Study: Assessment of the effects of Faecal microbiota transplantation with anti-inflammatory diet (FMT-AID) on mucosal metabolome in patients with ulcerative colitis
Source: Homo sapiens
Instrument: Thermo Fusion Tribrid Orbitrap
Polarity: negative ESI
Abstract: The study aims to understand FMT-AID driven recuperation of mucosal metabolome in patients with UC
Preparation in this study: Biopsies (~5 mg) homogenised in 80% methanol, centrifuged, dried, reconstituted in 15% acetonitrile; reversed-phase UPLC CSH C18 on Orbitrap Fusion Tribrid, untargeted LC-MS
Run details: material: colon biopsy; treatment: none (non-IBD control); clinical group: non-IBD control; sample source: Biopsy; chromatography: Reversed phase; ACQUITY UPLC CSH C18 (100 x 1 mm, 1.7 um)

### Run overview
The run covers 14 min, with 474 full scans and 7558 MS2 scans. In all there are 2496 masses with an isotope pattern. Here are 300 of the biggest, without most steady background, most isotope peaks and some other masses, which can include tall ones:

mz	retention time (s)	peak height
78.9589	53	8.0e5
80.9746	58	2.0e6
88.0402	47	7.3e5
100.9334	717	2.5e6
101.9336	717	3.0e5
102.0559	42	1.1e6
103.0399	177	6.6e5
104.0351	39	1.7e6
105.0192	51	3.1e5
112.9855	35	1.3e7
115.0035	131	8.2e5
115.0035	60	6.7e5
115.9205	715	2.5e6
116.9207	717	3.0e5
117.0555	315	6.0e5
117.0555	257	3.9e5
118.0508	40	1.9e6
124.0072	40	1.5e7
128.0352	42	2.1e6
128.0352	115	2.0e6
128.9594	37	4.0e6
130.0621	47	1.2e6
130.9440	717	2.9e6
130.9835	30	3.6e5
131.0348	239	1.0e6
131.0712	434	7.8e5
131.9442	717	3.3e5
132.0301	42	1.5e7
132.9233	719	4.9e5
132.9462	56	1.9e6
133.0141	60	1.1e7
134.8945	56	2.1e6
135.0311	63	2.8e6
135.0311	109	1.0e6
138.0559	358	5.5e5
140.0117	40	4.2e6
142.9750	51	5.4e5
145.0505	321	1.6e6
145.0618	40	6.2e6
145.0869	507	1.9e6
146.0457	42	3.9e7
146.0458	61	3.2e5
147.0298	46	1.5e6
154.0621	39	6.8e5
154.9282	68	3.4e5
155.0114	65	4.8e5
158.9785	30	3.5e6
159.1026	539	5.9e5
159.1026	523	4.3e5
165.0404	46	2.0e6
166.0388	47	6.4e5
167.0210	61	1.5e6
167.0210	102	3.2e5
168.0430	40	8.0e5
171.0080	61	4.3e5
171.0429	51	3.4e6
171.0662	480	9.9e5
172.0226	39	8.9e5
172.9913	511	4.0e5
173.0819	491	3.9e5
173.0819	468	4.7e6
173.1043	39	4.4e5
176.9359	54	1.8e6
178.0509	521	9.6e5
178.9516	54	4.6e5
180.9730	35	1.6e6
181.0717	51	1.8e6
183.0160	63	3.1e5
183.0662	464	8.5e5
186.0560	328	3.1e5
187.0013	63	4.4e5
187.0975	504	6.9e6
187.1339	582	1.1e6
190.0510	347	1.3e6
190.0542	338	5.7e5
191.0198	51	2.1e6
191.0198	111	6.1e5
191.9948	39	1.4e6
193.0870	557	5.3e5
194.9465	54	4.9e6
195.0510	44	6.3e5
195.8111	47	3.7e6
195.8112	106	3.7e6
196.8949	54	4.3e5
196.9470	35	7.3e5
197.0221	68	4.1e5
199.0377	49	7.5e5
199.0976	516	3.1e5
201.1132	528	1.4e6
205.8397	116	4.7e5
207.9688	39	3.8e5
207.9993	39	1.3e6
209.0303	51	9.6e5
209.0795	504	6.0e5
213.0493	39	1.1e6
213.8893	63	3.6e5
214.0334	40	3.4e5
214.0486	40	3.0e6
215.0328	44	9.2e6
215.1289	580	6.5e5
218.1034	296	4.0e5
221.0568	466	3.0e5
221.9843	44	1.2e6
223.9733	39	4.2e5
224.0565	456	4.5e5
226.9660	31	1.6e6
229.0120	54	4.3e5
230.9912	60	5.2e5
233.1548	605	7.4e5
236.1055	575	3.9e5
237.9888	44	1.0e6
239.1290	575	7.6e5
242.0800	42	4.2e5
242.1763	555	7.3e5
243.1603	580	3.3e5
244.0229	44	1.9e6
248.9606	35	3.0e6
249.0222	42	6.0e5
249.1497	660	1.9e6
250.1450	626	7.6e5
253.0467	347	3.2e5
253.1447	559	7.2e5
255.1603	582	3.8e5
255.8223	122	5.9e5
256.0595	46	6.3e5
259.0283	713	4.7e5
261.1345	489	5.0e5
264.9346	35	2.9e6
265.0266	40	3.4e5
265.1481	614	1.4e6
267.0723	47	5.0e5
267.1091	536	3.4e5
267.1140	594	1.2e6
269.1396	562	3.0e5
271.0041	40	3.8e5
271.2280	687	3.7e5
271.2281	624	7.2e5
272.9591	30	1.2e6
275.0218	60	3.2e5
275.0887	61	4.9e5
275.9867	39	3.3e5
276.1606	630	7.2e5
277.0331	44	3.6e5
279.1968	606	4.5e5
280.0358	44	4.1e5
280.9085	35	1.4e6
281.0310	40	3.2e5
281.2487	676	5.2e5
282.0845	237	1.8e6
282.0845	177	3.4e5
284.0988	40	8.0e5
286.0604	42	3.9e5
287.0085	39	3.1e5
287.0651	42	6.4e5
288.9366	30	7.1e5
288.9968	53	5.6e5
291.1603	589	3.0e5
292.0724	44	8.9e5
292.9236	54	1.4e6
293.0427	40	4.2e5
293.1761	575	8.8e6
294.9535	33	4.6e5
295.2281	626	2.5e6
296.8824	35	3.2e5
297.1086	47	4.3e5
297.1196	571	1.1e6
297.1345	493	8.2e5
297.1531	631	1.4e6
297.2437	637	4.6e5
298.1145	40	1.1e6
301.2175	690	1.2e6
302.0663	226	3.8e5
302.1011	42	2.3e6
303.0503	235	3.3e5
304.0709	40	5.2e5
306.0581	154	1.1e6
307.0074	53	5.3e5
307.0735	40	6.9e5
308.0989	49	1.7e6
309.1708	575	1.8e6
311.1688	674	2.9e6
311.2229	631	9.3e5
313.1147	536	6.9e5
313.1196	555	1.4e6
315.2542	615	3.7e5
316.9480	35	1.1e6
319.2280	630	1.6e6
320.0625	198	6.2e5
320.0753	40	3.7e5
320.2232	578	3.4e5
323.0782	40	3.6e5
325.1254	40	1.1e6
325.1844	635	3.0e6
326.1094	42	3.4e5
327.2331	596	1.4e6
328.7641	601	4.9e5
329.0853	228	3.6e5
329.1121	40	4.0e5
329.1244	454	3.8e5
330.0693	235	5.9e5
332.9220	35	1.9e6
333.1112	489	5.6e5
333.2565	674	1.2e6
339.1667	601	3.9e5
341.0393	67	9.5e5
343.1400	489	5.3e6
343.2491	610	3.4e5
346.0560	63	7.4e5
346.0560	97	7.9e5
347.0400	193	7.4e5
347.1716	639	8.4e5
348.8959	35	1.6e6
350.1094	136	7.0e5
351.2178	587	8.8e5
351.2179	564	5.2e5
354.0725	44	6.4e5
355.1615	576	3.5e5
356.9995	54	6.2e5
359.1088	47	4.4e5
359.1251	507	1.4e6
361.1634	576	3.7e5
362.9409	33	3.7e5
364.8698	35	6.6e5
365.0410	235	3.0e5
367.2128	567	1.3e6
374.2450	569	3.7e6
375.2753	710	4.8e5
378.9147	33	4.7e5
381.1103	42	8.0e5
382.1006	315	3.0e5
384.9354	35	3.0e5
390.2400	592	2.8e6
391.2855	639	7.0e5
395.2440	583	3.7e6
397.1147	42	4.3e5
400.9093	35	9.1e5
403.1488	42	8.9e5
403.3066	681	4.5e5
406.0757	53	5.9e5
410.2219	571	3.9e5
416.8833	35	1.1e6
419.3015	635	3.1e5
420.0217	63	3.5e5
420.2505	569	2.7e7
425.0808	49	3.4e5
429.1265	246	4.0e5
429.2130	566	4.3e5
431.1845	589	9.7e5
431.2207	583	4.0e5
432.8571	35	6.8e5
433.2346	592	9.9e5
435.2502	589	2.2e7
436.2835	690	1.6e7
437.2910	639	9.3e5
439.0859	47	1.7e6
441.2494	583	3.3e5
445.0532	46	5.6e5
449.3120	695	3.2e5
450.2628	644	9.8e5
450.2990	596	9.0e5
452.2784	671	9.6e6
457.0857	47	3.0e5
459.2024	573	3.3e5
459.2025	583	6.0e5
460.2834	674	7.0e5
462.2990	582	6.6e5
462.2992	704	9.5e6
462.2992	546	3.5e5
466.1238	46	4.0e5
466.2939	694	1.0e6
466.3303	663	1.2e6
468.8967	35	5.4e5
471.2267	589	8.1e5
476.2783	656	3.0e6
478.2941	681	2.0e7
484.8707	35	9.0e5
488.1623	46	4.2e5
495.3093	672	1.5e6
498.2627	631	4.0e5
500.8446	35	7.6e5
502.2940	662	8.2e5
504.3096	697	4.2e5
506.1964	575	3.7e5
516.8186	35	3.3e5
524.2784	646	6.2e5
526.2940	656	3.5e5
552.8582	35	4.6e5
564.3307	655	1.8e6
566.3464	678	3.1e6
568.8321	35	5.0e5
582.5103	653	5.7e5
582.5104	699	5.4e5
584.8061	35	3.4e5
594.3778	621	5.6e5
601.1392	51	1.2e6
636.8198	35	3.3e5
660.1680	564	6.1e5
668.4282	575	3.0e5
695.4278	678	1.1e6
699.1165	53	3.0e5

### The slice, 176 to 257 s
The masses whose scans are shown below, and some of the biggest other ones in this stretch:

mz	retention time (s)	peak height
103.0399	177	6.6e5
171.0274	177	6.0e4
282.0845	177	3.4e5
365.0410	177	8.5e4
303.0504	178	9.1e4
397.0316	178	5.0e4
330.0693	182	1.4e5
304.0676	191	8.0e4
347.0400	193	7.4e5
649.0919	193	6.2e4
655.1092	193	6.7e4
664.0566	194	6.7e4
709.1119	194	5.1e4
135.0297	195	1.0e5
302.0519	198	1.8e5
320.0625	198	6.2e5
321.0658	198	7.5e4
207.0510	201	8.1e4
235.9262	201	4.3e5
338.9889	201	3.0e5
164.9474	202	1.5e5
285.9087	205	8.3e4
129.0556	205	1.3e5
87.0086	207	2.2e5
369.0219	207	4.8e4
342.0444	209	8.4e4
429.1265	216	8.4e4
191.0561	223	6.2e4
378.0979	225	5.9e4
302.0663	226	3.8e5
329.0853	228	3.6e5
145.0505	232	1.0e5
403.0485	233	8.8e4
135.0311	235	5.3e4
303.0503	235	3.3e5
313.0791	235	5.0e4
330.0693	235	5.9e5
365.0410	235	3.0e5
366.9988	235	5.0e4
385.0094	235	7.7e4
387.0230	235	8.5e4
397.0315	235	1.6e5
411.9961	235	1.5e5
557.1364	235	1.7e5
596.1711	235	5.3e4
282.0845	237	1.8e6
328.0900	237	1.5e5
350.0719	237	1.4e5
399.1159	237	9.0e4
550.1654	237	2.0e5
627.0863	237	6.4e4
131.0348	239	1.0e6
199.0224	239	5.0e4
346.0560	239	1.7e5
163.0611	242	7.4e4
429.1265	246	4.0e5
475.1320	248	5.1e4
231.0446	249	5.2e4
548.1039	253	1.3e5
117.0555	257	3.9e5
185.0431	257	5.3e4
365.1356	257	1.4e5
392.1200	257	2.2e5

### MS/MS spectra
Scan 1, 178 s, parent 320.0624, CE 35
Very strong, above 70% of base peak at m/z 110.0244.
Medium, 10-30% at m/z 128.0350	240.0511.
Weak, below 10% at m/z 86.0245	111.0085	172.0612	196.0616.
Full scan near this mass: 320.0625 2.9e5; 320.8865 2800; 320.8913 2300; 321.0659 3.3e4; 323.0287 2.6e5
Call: Ion C11H14NO10-, likely [M-H]- of C11H15NO10; structure open. Class: Carboxylic acids and derivatives.
Fragment ions: 86.0245 = C3H4NO2-; 110.0244 = C5H4NO2-; 111.0085 = C5H3O3-; 128.0350 = C5H6NO3-; 240.0511 = C10H10NO6- (loss of CH4O4)
Candidates for C11H15NO10 [M-H]-, with the chance of each: O=C(O)CCC(NC(=O)CC(O)(CC(=O)O)C(=O)O)C(=O)O 47%; O=C(O)CCC(NC(=O)C(O)(CC(=O)O)CC(=O)O)C(=O)O 30%; not listed 23%

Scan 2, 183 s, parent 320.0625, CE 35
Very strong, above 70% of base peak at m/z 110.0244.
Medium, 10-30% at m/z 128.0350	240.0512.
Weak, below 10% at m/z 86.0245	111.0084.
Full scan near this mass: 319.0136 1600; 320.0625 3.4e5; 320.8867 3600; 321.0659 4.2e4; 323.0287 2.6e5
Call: Ion C11H14NO10-, likely [M-H]- of C11H15NO10; structure open. Class: Carboxylic acids and derivatives.
Fragment ions: 86.0245 = C3H4NO2-; 110.0244 = C5H4NO2-; 111.0084 = C5H3O3-; 128.0350 = C5H6NO3-; 240.0512 = C10H10NO6- (loss of CH4O4)
Candidates for C11H15NO10 [M-H]-, with the chance of each: O=C(O)CCC(NC(=O)CC(O)(CC(=O)O)C(=O)O)C(=O)O 47%; O=C(O)CCC(NC(=O)C(O)(CC(=O)O)CC(=O)O)C(=O)O 30%; not listed 23%

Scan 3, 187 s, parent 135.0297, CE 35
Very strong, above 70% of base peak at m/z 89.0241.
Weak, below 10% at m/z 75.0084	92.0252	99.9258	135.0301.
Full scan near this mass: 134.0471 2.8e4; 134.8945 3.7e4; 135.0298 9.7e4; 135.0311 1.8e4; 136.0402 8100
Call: Ion formula C4H7O5-; adduct and structure open.
Fragment ions: 75.0084 = C2H3O3- (loss of C2H4O2); 89.0241 = C3H5O3- (loss of CH2O2); 135.0301 = precursor

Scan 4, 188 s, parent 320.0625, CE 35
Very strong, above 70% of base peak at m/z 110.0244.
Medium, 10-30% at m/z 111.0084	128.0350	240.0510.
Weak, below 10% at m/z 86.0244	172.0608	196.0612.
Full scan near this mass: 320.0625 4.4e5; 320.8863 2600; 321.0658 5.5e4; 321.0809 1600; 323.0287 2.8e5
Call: Ion C11H14NO10-, likely [M-H]- of C11H15NO10; structure open. Class: Carboxylic acids and derivatives.
Fragment ions: 86.0244 = C3H4NO2-; 110.0244 = C5H4NO2-; 111.0084 = C5H3O3-; 128.0350 = C5H6NO3-; 240.0510 = C10H10NO6- (loss of CH4O4)
Candidates for C11H15NO10 [M-H]-, with the chance of each: O=C(O)CCC(NC(=O)CC(O)(CC(=O)O)C(=O)O)C(=O)O 47%; O=C(O)CCC(NC(=O)C(O)(CC(=O)O)CC(=O)O)C(=O)O 30%; not listed 23%

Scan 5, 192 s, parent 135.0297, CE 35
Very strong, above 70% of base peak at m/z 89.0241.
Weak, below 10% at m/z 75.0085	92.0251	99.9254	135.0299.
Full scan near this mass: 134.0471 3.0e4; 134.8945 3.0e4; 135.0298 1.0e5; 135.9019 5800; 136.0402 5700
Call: Ion formula C4H7O5-; adduct and structure open.
Fragment ions: 75.0085 = C2H3O3- (loss of C2H4O2); 89.0241 = C3H5O3- (loss of CH2O2); 135.0299 = precursor

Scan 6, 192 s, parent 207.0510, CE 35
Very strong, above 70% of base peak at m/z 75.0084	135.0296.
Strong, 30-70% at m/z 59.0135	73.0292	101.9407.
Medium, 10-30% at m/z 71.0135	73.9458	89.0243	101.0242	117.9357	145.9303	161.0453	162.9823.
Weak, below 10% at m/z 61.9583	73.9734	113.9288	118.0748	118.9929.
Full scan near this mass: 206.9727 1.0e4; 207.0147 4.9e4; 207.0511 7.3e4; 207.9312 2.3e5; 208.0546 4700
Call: Ion formula C7H11O7-; adduct and structure open.
Fragment ions: 59.0135 = C2H3O2-; 71.0135 = C3H3O2-; 73.0292 = C3H5O2-; 75.0084 = C2H3O3-; 89.0243 = C3H5O3-; 101.0242 = C4H5O3-; 135.0296 = C4H7O5- (loss of C3H4O2); 161.0453 = C6H9O5- (loss of CH2O2)

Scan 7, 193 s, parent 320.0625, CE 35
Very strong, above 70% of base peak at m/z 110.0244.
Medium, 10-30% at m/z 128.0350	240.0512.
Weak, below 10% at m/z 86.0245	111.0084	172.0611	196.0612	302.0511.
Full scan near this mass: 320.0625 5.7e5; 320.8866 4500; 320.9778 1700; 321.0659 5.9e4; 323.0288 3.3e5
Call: Ion C11H14NO10-, likely [M-H]- of C11H15NO10; structure open. Class: Carboxylic acids and derivatives.
Fragment ions: 86.0245 = C3H4NO2-; 110.0244 = C5H4NO2-; 111.0084 = C5H3O3-; 128.0350 = C5H6NO3-; 240.0512 = C10H10NO6- (loss of CH4O4)
Candidates for C11H15NO10 [M-H]-, with the chance of each: O=C(O)CCC(NC(=O)CC(O)(CC(=O)O)C(=O)O)C(=O)O 47%; O=C(O)CCC(NC(=O)C(O)(CC(=O)O)CC(=O)O)C(=O)O 30%; not listed 23%

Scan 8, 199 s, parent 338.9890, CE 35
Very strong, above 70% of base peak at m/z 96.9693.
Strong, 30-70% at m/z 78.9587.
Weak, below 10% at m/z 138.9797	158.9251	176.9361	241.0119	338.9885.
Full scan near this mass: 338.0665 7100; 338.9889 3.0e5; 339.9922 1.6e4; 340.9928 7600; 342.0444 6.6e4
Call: Ion C6H13O12P2-, likely [M-H]- of C6H14O12P2; structure open. Class: Organooxygen compounds.
Fragment ions: 78.9587 = O3P-; 96.9693 = H2O4P-; 241.0119 = C6H10O8P- (loss of H3PO4); 338.9885 = precursor

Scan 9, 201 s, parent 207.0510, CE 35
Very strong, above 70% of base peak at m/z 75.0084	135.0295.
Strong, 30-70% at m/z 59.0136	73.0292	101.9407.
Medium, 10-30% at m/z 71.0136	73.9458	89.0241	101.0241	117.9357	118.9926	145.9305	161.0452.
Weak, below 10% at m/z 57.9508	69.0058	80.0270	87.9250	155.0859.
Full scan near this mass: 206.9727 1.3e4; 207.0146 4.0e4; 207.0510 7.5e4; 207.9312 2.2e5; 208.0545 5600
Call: Ion formula C7H11O7-; adduct and structure open.
Fragment ions: 59.0136 = C2H3O2-; 71.0136 = C3H3O2-; 73.0292 = C3H5O2-; 75.0084 = C2H3O3-; 89.0241 = C3H5O3-; 101.0241 = C4H5O3-; 135.0295 = C4H7O5- (loss of C3H4O2); 161.0452 = C6H9O5- (loss of CH2O2)

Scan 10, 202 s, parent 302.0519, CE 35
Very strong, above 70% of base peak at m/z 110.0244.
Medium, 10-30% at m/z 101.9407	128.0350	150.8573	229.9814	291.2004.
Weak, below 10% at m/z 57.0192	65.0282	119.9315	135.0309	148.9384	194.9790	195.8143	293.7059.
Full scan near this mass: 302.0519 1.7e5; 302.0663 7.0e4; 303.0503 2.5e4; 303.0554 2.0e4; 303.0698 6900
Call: This mass peaks at the same time as that of scan 1, and the two masses fit one molecule, C11H15NO10, as [M-H]- there and [M-H-H2O]- here. That would make the ion C11H12NO9-.
Fragment ions: 110.0244 = C5H4NO2-; 128.0350 = C5H6NO3-

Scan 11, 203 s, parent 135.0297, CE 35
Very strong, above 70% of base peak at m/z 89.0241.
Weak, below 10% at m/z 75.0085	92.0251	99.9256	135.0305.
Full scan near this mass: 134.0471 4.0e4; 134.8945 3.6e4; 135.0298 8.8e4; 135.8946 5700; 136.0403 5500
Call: Ion formula C4H7O5-; adduct and structure open.
Fragment ions: 89.0241 = C3H5O3- (loss of CH2O2); 135.0305 = precursor

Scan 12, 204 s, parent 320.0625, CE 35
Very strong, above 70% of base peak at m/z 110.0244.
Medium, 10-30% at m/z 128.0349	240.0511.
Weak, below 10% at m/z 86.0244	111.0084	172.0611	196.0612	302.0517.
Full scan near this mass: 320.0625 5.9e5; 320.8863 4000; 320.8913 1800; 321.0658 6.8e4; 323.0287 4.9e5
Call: Ion C11H14NO10-, likely [M-H]- of C11H15NO10; structure open. Class: Carboxylic acids and derivatives.
Fragment ions: 86.0244 = C3H4NO2-; 110.0244 = C5H4NO2-; 111.0084 = C5H3O3-; 128.0349 = C5H6NO3-; 240.0511 = C10H10NO6- (loss of CH4O4)
Candidates for C11H15NO10 [M-H]-, with the chance of each: O=C(O)CCC(NC(=O)CC(O)(CC(=O)O)C(=O)O)C(=O)O 47%; O=C(O)CCC(NC(=O)C(O)(CC(=O)O)CC(=O)O)C(=O)O 30%; not listed 23%

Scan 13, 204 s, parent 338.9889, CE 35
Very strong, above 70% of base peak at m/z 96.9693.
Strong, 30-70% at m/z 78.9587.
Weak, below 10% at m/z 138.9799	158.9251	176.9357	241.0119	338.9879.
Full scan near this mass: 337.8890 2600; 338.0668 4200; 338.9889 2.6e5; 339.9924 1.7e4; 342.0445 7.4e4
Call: Ion C6H13O12P2-, likely [M-H]- of C6H14O12P2; structure open. Class: Organooxygen compounds.
Fragment ions: 78.9587 = O3P-; 96.9693 = H2O4P-; 241.0119 = C6H10O8P- (loss of H3PO4); 338.9879 = precursor

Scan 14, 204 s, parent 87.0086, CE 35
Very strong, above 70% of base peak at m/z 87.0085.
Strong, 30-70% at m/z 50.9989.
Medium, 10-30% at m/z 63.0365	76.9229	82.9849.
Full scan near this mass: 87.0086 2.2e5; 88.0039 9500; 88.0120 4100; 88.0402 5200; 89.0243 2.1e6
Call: Best ion formula, uncertain: C3H3O3-. Another ion of the same compound would help confirm this. Some main peaks are unassigned, so the spectrum may be mixed.

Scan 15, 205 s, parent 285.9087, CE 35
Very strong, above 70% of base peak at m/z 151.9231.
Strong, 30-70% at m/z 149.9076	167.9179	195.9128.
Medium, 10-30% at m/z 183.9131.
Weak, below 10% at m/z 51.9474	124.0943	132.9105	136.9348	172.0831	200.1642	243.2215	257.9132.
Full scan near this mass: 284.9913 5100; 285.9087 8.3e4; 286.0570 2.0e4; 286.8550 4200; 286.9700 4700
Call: Likely inorganic or metal-containing ion.

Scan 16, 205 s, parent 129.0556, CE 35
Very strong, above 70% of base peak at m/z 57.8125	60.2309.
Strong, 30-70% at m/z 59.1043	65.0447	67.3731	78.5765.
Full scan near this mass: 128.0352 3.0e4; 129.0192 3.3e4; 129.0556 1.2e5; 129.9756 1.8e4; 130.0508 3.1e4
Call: Best ion formula, uncertain: C6H9O3-. A better scan would help confirm this. Some main peaks are unassigned, so the spectrum may be mixed.

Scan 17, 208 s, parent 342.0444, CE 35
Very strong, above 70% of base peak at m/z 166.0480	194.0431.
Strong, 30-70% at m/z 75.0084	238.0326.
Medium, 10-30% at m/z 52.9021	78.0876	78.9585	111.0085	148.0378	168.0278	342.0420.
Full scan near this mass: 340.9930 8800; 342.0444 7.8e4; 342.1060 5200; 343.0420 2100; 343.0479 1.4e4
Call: Ion C11H13NNaO10-, likely [M+Na-2H]- of C11H15NO10; structure open. Class: Carboxylic acids and derivatives. Another ion of the same compound would help confirm this.
Fragment ions: 75.0084 = C2H3O3-; 111.0085 = C5H3O3-; 148.0378 = C6H7NNaO2-; 166.0480 = C6H9NNaO3-; 168.0278 = C5H7NNaO4-; 194.0431 = C7H9NNaO4-; 238.0326 = C8H9NNaO6-; 342.0420 = precursor

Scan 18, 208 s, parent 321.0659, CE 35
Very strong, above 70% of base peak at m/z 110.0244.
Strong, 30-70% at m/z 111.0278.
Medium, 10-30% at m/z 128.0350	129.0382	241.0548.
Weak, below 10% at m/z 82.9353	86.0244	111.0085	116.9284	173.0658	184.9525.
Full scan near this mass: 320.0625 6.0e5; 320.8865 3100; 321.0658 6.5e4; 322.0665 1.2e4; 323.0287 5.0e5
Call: Ion C11H14NO10-, likely [M-H]- of C11H15NO10; structure open. Class: Carboxylic acids and derivatives. What was isolated is the M+1 isotope of that ion.

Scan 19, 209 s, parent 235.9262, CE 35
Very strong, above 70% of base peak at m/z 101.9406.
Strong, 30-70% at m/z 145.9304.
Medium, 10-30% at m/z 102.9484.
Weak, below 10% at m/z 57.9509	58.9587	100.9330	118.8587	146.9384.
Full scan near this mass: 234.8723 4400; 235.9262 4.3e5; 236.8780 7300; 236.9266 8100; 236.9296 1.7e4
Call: Likely inorganic or metal-containing ion.

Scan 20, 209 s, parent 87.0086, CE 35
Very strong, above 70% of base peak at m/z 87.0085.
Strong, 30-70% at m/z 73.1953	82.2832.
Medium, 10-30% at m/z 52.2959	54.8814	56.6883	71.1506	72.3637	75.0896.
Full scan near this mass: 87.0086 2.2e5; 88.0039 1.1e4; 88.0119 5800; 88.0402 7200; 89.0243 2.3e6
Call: Ion formula C3H3O3-; adduct and structure open. May be an in-source fragment. Some main peaks are unassigned, so the spectrum may be mixed.

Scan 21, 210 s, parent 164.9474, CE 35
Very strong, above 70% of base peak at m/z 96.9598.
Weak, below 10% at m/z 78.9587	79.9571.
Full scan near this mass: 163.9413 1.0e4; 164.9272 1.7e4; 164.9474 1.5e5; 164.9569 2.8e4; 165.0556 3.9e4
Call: Likely inorganic or metal-containing ion.

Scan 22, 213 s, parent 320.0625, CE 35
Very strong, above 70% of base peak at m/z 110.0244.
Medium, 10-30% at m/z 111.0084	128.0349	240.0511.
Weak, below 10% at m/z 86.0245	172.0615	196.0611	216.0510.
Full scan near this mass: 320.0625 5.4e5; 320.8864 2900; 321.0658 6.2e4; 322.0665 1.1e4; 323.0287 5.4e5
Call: Ion C11H14NO10-, likely [M-H]- of C11H15NO10; structure open. Class: Carboxylic acids and derivatives.
Fragment ions: 86.0245 = C3H4NO2-; 110.0244 = C5H4NO2-; 111.0084 = C5H3O3-; 128.0349 = C5H6NO3-; 240.0511 = C10H10NO6- (loss of CH4O4)
Candidates for C11H15NO10 [M-H]-, with the chance of each: O=C(O)CCC(NC(=O)CC(O)(CC(=O)O)C(=O)O)C(=O)O 47%; O=C(O)CCC(NC(=O)C(O)(CC(=O)O)CC(=O)O)C(=O)O 30%; not listed 23%

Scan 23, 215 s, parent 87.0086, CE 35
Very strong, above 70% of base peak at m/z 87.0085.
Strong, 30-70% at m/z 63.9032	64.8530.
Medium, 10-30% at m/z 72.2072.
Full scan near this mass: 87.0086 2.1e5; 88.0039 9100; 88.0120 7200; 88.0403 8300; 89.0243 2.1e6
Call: Ion formula C3H3O3-; adduct and structure open. May be an in-source fragment.

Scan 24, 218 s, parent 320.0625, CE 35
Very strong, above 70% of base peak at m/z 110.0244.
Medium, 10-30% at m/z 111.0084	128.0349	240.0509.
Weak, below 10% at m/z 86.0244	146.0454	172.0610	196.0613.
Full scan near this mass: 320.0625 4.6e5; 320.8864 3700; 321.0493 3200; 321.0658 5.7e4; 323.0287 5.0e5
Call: Ion C11H14NO10-, likely [M-H]- of C11H15NO10; structure open. Class: Carboxylic acids and derivatives.
Fragment ions: 86.0244 = C3H4NO2-; 110.0244 = C5H4NO2-; 111.0084 = C5H3O3-; 128.0349 = C5H6NO3-; 240.0509 = C10H10NO6- (loss of CH4O4)
Candidates for C11H15NO10 [M-H]-, with the chance of each: O=C(O)CCC(NC(=O)CC(O)(CC(=O)O)C(=O)O)C(=O)O 47%; O=C(O)CCC(NC(=O)C(O)(CC(=O)O)CC(=O)O)C(=O)O 30%; not listed 23%

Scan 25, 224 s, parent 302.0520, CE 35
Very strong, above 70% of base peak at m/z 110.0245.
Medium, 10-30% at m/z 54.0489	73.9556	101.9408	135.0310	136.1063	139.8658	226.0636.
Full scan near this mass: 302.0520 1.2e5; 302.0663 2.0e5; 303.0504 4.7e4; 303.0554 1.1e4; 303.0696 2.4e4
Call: This mass peaks at the same time as that of scan 1, and together they fit one molecule, C11H15NO10, as [M-H]- there and [M-H-H2O]- here. The ion is then C11H12NO9-.

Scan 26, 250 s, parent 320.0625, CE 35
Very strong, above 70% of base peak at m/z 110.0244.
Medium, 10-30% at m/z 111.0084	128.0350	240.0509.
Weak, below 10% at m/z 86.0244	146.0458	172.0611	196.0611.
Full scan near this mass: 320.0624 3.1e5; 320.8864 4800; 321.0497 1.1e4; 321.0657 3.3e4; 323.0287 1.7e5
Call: Ion C11H14NO10-, likely [M-H]- of C11H15NO10; structure open. Class: Carboxylic acids and derivatives.
Fragment ions: 86.0244 = C3H4NO2-; 110.0244 = C5H4NO2-; 111.0084 = C5H3O3-; 128.0350 = C5H6NO3-; 240.0509 = C10H10NO6- (loss of CH4O4)
Candidates for C11H15NO10 [M-H]-, with the chance of each: O=C(O)CCC(NC(=O)CC(O)(CC(=O)O)C(=O)O)C(=O)O 47%; O=C(O)CCC(NC(=O)C(O)(CC(=O)O)CC(=O)O)C(=O)O 30%; not listed 23%

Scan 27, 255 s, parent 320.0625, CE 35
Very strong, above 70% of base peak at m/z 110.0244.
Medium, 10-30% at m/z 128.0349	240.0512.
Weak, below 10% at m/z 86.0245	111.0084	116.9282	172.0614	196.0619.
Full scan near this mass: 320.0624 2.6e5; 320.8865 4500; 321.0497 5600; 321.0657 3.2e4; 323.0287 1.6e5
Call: Ion C11H14NO10-, likely [M-H]- of C11H15NO10; structure open. Class: Carboxylic acids and derivatives.
Fragment ions: 86.0245 = C3H4NO2-; 110.0244 = C5H4NO2-; 111.0084 = C5H3O3-; 128.0349 = C5H6NO3-; 240.0512 = C10H10NO6- (loss of CH4O4)
Candidates for C11H15NO10 [M-H]-, with the chance of each: O=C(O)CCC(NC(=O)CC(O)(CC(=O)O)C(=O)O)C(=O)O 47%; O=C(O)CCC(NC(=O)C(O)(CC(=O)O)CC(=O)O)C(=O)O 30%; not listed 23%

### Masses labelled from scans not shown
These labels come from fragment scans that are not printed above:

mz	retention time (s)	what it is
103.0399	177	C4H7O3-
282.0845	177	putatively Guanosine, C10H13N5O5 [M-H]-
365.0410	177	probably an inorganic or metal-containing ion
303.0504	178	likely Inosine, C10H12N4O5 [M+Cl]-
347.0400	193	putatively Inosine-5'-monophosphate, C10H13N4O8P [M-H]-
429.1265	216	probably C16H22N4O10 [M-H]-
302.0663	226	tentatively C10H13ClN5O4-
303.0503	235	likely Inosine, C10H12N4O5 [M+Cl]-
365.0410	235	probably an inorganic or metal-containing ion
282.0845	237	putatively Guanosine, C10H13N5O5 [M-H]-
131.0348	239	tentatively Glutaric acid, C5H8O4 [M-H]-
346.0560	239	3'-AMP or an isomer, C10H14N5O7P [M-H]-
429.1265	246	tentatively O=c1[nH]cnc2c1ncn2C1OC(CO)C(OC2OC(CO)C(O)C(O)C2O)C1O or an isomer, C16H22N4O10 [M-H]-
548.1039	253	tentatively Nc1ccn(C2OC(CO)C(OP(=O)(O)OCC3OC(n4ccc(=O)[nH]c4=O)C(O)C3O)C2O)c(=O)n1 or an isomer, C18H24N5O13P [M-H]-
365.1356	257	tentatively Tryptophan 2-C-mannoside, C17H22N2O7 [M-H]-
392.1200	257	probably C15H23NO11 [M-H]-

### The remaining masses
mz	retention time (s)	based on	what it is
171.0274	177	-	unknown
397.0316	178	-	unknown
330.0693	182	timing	probably [M+NO3]- of the molecule that gives 303.0504 (likely Inosine)
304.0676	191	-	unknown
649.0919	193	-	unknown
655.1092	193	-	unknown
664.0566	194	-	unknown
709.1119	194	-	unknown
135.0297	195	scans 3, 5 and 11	C4H7O5-
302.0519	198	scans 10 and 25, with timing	probably [M-H-H2O]- of the molecule that gives 320.0625 (C11H15NO10)
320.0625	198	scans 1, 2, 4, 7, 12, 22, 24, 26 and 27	probably C11H15NO10 [M-H]-
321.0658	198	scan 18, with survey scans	probably an isotope peak of 320.0625
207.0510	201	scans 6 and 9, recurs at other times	C7H11O7- (perhaps background, or a peak's tail)
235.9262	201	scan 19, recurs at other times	probably an inorganic or metal-containing ion (perhaps background, or a peak's tail)
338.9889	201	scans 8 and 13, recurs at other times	probably C6H14O12P2 [M-H]- (perhaps background, or a peak's tail)
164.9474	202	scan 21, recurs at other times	probably an inorganic or metal-containing ion (perhaps background, or a peak's tail)
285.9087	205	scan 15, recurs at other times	probably an inorganic or metal-containing ion (perhaps background, or a peak's tail)
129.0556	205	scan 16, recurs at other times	tentatively C6H9O3- (the spectrum may be mixed) (perhaps background, or a peak's tail)
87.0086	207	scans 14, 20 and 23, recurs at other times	tentatively C3H3O3- (the spectrum may be mixed) (perhaps background, or a peak's tail)
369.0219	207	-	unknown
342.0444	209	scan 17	probably C11H15NO10 [M+Na-2H]-
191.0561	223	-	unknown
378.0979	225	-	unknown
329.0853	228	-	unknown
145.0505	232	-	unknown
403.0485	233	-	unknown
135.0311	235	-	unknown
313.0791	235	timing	probably [M+HCOO]- of the molecule that gives 303.0503 (likely Inosine)
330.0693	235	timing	probably [M+NO3]- of the molecule that gives 303.0503 (likely Inosine)
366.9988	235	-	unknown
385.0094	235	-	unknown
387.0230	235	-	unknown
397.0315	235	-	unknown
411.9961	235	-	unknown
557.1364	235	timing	probably [2M+Na-2H]- of the molecule that gives 303.0503 (likely Inosine)
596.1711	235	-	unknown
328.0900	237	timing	probably [M+HCOO]- of the molecule that gives 282.0845 (putatively Guanosine)
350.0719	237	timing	probably [M-H+HCOONa]- of the molecule that gives 282.0845 (putatively Guanosine)
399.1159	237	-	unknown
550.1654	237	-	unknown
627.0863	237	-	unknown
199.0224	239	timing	probably [M-H+HCOONa]- of the molecule that gives 131.0348 (tentatively Glutaric acid)
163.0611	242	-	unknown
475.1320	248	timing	probably [M+HCOO]- of the molecule that gives 429.1265 (C16H22N4O10)
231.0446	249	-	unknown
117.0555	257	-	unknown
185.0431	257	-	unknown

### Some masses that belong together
- At 178 s, 2 masses probably come from one molecule, likely Inosine (C10H12N4O5): 303.0504 [M+Cl]- and 330.0693 [M+NO3]-.
- At 198 s, 2 masses probably come from one molecule, C11H15NO10: 320.0625 [M-H]- and 302.0519 [M-H-H2O]-.
- At 235 s, 4 masses probably come from one molecule, likely Inosine (C10H12N4O5): 303.0503 [M+Cl]-, 313.0791 [M+HCOO]-, 330.0693 [M+NO3]- and 557.1364 [2M+Na-2H]-.
- At 237 s, 3 masses probably come from one molecule, putatively Guanosine (C10H13N5O5): 282.0845 [M-H]-, 328.0900 [M+HCOO]- and 350.0719 [M-H+HCOONa]-.
- At 239 s, 2 masses probably come from one molecule, tentatively Glutaric acid (C5H8O4): 131.0348 [M-H]- and 199.0224 [M-H+HCOONa]-.
- At 246 s, 2 masses probably come from one molecule, tentatively O=c1[nH]cnc2c1ncn2C1OC(CO)C(OC2OC(CO)C(O)C(O)C2O)C1O or an isomer (C16H22N4O10): 429.1265 [M-H]- and 475.1320 [M+HCOO]-.